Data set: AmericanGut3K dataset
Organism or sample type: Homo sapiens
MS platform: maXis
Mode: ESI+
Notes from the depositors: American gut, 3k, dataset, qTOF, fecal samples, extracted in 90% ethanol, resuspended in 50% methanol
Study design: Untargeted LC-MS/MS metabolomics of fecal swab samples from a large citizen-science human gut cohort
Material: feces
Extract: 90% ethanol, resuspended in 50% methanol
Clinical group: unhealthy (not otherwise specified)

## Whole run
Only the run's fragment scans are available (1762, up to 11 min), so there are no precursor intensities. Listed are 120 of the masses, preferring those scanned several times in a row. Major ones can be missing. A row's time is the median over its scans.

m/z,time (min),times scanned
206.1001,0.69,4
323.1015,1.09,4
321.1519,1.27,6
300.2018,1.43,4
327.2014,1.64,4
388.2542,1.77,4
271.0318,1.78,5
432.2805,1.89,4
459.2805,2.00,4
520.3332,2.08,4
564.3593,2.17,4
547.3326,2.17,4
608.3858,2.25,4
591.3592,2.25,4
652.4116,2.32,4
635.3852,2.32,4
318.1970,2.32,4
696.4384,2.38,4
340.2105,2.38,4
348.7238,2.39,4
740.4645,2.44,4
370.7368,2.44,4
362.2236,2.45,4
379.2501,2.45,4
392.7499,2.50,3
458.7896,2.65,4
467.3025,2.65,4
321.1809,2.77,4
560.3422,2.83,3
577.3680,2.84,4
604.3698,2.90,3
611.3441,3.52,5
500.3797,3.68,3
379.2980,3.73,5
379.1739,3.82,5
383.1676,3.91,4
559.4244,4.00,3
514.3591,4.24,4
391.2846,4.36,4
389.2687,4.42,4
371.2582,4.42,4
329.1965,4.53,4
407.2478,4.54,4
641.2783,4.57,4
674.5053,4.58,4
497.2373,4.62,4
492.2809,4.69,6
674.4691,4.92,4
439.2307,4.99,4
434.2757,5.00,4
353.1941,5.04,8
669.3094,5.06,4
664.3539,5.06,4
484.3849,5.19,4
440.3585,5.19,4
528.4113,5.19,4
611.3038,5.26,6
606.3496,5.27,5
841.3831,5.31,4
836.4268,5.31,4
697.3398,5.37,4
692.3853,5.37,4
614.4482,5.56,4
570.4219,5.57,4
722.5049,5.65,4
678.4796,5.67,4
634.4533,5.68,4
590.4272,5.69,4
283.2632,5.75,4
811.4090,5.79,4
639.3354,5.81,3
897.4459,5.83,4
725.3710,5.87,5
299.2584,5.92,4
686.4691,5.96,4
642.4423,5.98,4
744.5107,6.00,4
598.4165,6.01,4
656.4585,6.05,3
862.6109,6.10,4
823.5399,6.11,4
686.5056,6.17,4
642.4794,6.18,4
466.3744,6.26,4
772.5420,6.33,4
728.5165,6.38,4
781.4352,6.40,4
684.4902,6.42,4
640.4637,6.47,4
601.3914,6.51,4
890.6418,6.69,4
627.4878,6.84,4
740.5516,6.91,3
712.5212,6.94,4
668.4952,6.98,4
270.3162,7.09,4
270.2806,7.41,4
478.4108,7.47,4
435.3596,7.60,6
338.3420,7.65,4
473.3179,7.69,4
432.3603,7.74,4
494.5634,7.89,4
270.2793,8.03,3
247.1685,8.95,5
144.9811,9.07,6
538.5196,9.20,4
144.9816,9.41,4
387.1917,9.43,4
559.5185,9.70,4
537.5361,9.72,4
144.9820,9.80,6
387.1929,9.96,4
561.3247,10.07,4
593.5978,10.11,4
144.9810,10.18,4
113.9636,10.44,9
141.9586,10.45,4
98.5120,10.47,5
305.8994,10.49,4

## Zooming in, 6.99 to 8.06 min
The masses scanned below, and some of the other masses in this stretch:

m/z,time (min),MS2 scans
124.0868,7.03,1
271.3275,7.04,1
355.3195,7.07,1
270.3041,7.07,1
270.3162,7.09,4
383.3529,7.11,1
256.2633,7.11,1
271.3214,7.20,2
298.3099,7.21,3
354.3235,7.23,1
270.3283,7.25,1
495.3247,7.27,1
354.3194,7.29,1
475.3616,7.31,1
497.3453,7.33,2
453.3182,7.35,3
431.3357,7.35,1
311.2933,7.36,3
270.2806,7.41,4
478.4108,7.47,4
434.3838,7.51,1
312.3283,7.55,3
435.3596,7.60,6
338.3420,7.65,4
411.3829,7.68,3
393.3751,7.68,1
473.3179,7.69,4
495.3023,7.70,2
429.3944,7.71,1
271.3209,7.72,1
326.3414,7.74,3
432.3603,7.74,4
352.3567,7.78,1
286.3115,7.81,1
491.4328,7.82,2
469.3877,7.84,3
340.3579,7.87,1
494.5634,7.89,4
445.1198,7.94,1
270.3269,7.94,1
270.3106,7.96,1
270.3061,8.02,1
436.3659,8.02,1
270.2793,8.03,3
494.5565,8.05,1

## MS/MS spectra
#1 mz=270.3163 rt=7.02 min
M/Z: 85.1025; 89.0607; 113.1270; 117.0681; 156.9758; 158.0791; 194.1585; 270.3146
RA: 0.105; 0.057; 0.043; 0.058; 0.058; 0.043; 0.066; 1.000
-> Best ion formula, uncertain: C18H40N+. A better scan would help confirm this.

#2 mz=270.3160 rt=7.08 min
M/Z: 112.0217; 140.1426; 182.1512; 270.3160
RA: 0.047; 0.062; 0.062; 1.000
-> Best ion formula, uncertain: C18H40N+.

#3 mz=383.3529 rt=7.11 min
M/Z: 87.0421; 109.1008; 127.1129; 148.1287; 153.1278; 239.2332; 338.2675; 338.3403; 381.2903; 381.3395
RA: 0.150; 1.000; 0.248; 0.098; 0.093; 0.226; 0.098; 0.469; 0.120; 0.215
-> Best ion formula, uncertain: C24H47O3+.

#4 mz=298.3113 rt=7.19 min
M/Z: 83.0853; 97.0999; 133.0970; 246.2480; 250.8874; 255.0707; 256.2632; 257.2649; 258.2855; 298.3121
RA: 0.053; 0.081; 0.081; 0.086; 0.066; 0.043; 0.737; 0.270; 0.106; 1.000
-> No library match. No confident formula. Neutral losses: C3H6 to 256.2632. Small ions: 83.0853 C6H11+.

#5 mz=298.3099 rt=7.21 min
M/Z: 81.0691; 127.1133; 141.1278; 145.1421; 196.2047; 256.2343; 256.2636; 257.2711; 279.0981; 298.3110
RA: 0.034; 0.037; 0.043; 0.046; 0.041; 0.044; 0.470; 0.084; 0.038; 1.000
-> C19H40NO+; most likely C19H39NO as [M+H]+. No structure assigned. (p = 0.92).
Chance of each structure for C19H39NO [M+H]+: Hexadecanoic acid propylamide, CCCCCCCCCCCCCCCC(=O)NCCC, p=0.08; Palmitoylisopropylamide, CCCCCCCCCCCCCCCC(=O)NC(C)C, p=0.06; none of these, p=0.86
Assigned peaks: 81.0691 C6H9+; 141.1278 C9H17O+; 196.2047 C13H26N+; 256.2636 C16H34NO+ loss of C3H6; 298.3110 C19H40NO+ precursor

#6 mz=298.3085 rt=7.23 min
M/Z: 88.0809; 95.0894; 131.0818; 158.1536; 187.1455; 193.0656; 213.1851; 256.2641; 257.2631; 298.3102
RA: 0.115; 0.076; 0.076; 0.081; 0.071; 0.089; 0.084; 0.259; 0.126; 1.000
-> Ion formula C19H40NO+; adduct and structure open. A better scan would help confirm this.

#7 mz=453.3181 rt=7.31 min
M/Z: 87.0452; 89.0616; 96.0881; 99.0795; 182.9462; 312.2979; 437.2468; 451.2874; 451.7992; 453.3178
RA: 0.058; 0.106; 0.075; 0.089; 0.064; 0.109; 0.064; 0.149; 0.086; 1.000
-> Best ion formula, uncertain: C24H46NaO6+. Another ion of the same compound would help confirm this.

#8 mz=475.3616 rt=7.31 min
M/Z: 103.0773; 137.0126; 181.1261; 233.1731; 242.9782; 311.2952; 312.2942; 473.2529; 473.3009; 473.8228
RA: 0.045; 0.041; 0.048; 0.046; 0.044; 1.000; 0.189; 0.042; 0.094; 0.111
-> Tentatively 2-[2-[2-(2-octadecanoyloxyethoxy)ethoxy]ethoxy]acetic acid, CCCCCCCCCCCCCCCCCC(=O)OCCOCCOCCOCC(=O)O or a related isomer (C26H50O7, [M+H]+). (p = 0.64).
Assigned peaks: 233.1731 C12H25O4+; 311.2952 C20H39O2+

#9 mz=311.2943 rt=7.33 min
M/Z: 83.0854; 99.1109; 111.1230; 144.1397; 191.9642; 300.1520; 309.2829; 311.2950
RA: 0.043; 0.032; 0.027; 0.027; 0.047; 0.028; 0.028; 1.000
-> C20H39O2+; most likely C20H38O2 as [M+H]+. No structure assigned.

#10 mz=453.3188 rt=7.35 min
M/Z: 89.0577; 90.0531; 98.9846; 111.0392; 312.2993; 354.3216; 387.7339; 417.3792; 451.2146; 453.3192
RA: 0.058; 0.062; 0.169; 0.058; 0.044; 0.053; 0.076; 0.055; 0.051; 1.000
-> Best ion formula, uncertain: C24H46NaO6+. Another ion of the same compound would help confirm this.

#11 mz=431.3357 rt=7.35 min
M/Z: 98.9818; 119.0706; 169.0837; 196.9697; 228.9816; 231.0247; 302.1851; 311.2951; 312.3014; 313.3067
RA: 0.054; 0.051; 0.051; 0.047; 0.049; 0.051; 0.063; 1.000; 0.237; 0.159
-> C24H47O6+; most likely C24H46O6 as [M+H]+. No structure assigned. (p = 0.78).
Chance of each structure for C24H46O6 [M+H]+: 2-[2-(2-octadecanoyloxyethoxy)ethoxy]acetic acid, CCCCCCCCCCCCCCCCCC(=O)OCCOCCOCC(=O)O, p=0.48; Sorbitan stearate, CCCCCCCCCCCCCCCCCC(=O)OCC(O)C1OCC(O)C1O, p=0.05; none of these, p=0.47
Assigned peaks: 119.0706 C5H11O3+; 311.2951 C20H39O2+

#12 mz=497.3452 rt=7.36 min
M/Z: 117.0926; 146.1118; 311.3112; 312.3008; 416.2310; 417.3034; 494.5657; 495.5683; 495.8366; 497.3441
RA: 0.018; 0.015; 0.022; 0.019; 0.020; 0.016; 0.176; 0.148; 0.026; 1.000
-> Appears at about the same time as scan 8, and together they fit one molecule, C26H50O7, as [M+H]+ there and [M+Na]+ here. That would make the ion C26H50NaO7+.

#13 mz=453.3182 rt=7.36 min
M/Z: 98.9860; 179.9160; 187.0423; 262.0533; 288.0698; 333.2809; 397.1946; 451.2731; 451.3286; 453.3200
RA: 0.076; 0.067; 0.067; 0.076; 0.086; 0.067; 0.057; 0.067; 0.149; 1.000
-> Appears at about the same time as scan 11, and together they fit one molecule, C24H46O6, as [M+H]+ there and [M+Na]+ here. That would make the ion C24H46NaO6+.

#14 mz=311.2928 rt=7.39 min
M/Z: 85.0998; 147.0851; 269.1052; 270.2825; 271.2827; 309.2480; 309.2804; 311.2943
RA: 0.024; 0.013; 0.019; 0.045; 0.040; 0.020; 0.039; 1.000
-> Best ion formula, uncertain: C20H39O2+. A better scan would help confirm this.

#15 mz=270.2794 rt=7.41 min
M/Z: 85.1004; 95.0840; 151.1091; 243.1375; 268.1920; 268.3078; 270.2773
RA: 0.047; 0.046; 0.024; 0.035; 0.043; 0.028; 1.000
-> Best ion formula, uncertain: C17H36NO+.

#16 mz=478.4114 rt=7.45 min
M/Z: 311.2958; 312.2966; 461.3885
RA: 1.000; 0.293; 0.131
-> Ion formula C26H56NO6+; adduct and structure open. Much of the strong signal is not assigned to this ion.

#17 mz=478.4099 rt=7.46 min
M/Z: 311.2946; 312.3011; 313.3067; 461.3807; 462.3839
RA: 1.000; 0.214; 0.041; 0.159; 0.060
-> Ion formula C26H56NO6+; adduct and structure open. Much of the strong signal is not assigned to this ion.

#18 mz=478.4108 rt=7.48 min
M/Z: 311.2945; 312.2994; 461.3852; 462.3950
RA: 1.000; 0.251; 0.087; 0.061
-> Ion formula C26H56NO6+; adduct and structure open. Much of the strong signal is not assigned to this ion.

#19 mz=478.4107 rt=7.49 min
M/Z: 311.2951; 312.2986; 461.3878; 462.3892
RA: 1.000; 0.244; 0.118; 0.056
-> Ion formula C26H56NO6+; adduct and structure open. Much of the strong signal is not assigned to this ion.

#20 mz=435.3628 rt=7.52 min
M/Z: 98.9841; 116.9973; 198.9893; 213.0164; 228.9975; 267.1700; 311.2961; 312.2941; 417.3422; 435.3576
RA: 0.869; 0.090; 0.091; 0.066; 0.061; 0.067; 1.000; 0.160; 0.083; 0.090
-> Best ion formula, uncertain: C24H52O4P+. (p = 0.61).
Chance of each structure for C24H51O4P [M+H]+: didodecyl hydrogen phosphate, CCCCCCCCCCCCOP(=O)(O)OCCCCCCCCCCCC, p=0.49; none of these, p=0.51
Assigned peaks: 98.9841 H4O4P+; 267.1700 C12H28O4P+; 435.3576 C24H52O4P+ precursor

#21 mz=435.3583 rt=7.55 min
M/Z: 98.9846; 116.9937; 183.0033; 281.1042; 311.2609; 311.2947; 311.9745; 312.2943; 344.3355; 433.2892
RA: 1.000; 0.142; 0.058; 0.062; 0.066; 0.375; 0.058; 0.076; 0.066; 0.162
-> Tentatively Tris(2-ethylhexyl)phosphate, CCCCC(CC)COP(=O)(OCC(CC)CCCC)OCC(CC)CCCC or a related isomer (C24H51O4P, [M+H]+). (p = 0.57). Class: Organic phosphoric acids and derivatives. A better scan would help confirm this.
Chance of each structure for C24H51O4P [M+H]+: Tris(2-ethylhexyl)phosphate, CCCCC(CC)COP(=O)(OCC(CC)CCCC)OCC(CC)CCCC, p=0.35; none of these, p=0.65
Assigned peaks: 98.9846 H4O4P+

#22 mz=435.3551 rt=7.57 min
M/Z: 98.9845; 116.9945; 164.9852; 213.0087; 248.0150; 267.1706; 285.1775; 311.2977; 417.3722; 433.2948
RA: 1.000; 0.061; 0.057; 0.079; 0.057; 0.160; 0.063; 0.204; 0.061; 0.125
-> Tentatively 2-amino-6-(octadecanoylamino)hexanoic acid, CCCCCCCCCCCCCCCCCC(=O)NCCCCC(N)C(=O)O or a related isomer (C24H48N2O3, [M+Na]+). A better scan would help confirm this. (p = 0.54)

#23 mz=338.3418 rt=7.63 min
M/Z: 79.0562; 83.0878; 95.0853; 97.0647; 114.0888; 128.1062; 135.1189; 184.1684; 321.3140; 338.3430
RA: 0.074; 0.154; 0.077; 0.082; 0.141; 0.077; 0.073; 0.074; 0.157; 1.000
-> A weak lead: FA 22:1 amide, C22H43NO, [M+H]+.

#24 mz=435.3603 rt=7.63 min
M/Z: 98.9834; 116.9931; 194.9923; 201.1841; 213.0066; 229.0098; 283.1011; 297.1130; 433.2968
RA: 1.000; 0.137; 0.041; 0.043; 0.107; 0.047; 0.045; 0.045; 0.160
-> [M+H]+ of C24H51O4P; best candidate, uncertain: Tris(2-ethylhexyl)phosphate, CCCCC(CC)COP(=O)(OCC(CC)CCCC)OCC(CC)CCCC. (p = 0.64). Class: Organic phosphoric acids and derivatives.
Chance of each structure for C24H51O4P [M+H]+: Tris(2-ethylhexyl)phosphate, CCCCC(CC)COP(=O)(OCC(CC)CCCC)OCC(CC)CCCC, p=0.64; dodecyl dihexyl phosphate, CCCCCCCCCCCCOP(=O)(OCCCCCC)OCCCCCC, p=0.08; trioctyl phosphate, CCCCCCCCOP(=O)(OCCCCCCCC)OCCCCCCCC, p=0.06; didodecyl hydrogen phosphate, CCCCCCCCCCCCOP(=O)(O)OCCCCCCCCCCCC, p=0.03; none of these, p=0.19
Assigned peaks: 98.9834 H4O4P+

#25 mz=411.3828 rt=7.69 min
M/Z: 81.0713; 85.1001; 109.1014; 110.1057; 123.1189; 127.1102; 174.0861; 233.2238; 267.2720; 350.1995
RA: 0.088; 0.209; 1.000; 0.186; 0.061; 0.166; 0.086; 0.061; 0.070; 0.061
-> Best ion formula, uncertain: C26H51O3+. Another ion of the same compound would help confirm this. (p = 0.82).
Assigned peaks: 85.1001 C6H13+; 109.1014 C8H13+

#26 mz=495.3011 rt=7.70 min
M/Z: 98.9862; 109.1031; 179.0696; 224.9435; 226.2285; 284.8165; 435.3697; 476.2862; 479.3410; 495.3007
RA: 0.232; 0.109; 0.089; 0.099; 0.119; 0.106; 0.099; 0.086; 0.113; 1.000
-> Ion formula C29H45NaO3P+; adduct and structure open. Another ion of the same compound would help confirm this.

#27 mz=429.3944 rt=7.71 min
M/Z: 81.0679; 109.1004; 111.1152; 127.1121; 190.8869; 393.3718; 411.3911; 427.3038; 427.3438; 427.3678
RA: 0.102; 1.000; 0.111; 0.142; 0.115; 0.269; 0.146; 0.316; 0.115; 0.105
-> Best ion formula, uncertain: C26H53O4+. (p = 0.86).
Assigned peaks: 109.1004 C8H13+; 127.1121 C8H15O+; 393.3718 C26H49O2+ loss of 2 H2O

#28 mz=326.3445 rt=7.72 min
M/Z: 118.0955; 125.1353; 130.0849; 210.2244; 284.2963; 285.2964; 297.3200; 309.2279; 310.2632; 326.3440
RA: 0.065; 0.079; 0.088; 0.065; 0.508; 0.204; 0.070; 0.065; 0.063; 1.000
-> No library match. No confident formula. Neutral losses: C3H6 to 284.2963.

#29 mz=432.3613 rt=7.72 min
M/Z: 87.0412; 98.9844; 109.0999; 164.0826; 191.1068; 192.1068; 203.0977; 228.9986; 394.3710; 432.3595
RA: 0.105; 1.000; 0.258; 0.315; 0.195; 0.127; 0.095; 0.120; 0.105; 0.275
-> Best ion formula, uncertain: C26H46N3O2+. A better scan would help confirm this. Much of the strong signal is not assigned to this ion.

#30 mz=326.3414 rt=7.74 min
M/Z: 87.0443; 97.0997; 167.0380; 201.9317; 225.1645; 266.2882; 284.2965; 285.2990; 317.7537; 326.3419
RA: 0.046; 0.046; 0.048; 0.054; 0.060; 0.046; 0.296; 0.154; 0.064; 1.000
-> Best ion formula, uncertain: C21H44NO+. A better scan would help confirm this.

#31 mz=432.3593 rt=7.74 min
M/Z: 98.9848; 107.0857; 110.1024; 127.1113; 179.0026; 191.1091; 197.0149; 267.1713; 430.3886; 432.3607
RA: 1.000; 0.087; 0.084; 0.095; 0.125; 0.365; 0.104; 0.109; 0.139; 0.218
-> Best ion formula, uncertain: C26H46N3O2+. A better scan would help confirm this. Much of the strong signal is not assigned to this ion.

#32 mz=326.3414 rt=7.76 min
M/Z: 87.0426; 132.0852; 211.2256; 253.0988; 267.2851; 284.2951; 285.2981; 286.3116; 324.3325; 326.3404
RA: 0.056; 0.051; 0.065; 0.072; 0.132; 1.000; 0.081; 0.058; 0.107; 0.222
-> Best ion formula, uncertain: C21H44NO+. (p = 0.88).
Assigned peaks: 284.2951 C18H38NO+ loss of C3H6; 286.3116 C18H40NO+ loss of C3H4; 326.3404 C21H44NO+ precursor

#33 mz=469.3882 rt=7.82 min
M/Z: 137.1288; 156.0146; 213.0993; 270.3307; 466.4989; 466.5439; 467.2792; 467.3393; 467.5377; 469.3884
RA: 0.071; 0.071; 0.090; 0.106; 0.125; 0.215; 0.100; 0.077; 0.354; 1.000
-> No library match. No confident formula.

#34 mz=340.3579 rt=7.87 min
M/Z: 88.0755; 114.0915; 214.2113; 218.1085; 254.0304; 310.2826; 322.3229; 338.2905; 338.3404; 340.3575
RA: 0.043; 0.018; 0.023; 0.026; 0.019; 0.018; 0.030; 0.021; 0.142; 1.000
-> Best ion formula, uncertain: C22H46NO+.

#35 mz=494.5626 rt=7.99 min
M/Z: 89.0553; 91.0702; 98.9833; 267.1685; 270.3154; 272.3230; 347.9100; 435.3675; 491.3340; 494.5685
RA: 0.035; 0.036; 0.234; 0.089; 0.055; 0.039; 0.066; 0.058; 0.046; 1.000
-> Best ion formula, uncertain: C34H72N+. A better scan would help confirm this.

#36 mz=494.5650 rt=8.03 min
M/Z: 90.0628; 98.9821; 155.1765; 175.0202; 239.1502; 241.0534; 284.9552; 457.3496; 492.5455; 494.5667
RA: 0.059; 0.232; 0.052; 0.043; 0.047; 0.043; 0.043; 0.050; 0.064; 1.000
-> Best ion formula, uncertain: C34H72N+. A better scan would help confirm this.

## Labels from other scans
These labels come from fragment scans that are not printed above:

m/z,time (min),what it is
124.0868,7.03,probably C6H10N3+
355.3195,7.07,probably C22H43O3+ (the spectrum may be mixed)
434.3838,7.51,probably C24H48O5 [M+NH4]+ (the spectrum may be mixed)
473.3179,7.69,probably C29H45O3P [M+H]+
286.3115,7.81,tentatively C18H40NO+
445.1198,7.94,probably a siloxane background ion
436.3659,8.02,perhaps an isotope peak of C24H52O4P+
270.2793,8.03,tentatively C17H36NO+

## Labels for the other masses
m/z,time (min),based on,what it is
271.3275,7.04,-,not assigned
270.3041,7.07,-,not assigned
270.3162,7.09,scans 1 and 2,tentatively C18H40N+
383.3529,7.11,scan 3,tentatively C24H47O3+
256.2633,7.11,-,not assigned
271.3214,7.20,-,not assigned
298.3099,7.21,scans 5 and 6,probably C19H39NO [M+H]+
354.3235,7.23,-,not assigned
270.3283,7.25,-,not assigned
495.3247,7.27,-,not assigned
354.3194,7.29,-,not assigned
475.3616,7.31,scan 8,"tentatively 2-[2-[2-(2-octadecanoyloxyethoxy)ethoxy]ethoxy]acetic acid or an isomer, C26H50O7 [M+H]+, usually a lab contaminant"
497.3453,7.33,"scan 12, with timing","probably [M+Na]+ of the molecule that gives 475.3616 (C26H50O7), usually a lab contaminant"
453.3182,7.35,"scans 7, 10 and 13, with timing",probably [M+Na]+ of the molecule that gives 431.3357 (C24H46O6)
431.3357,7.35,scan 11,probably C24H46O6 [M+H]+
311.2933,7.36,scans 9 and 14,probably C20H38O2 [M+H]+
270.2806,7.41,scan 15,tentatively C17H36NO+
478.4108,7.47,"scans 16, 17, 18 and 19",probably C26H56NO6+ (the spectrum may be mixed)
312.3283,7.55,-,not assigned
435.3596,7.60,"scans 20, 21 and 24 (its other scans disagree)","tentatively Tris(2-ethylhexyl)phosphate or an isomer, C24H51O4P [M+H]+, usually a lab contaminant"
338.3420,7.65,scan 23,"tentatively FA 22:1 amide, C22H43NO [M+H]+, usually a lab contaminant"
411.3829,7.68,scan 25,tentatively C26H51O3+
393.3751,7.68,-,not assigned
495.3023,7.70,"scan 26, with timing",probably [M+Na]+ of the molecule that gives 473.3179 (C29H45O3P)
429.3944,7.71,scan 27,tentatively C26H53O4+
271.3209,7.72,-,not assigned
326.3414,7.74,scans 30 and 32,tentatively C21H44NO+
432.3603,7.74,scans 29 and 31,tentatively C26H46N3O2+ (the spectrum may be mixed)
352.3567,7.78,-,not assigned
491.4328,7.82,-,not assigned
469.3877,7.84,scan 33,not assigned
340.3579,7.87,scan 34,tentatively C22H46NO+
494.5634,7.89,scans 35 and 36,tentatively C34H72N+
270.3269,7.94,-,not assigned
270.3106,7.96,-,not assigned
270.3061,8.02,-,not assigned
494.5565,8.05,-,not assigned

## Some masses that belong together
- At 7.31 min, 2 masses probably come from one molecule, tentatively 2-[2-[2-(2-octadecanoyloxyethoxy)ethoxy]ethoxy]acetic acid or an isomer (C26H50O7), usually a lab contaminant: 475.3616 [M+H]+ and 497.3453 [M+Na]+.
- At 7.35 min, 2 masses probably come from one molecule, C24H46O6: 431.3357 [M+H]+ and 453.3182 [M+Na]+.
- At 7.69 min, 2 masses probably come from one molecule, C29H45O3P: 473.3179 [M+H]+ and 495.3023 [M+Na]+.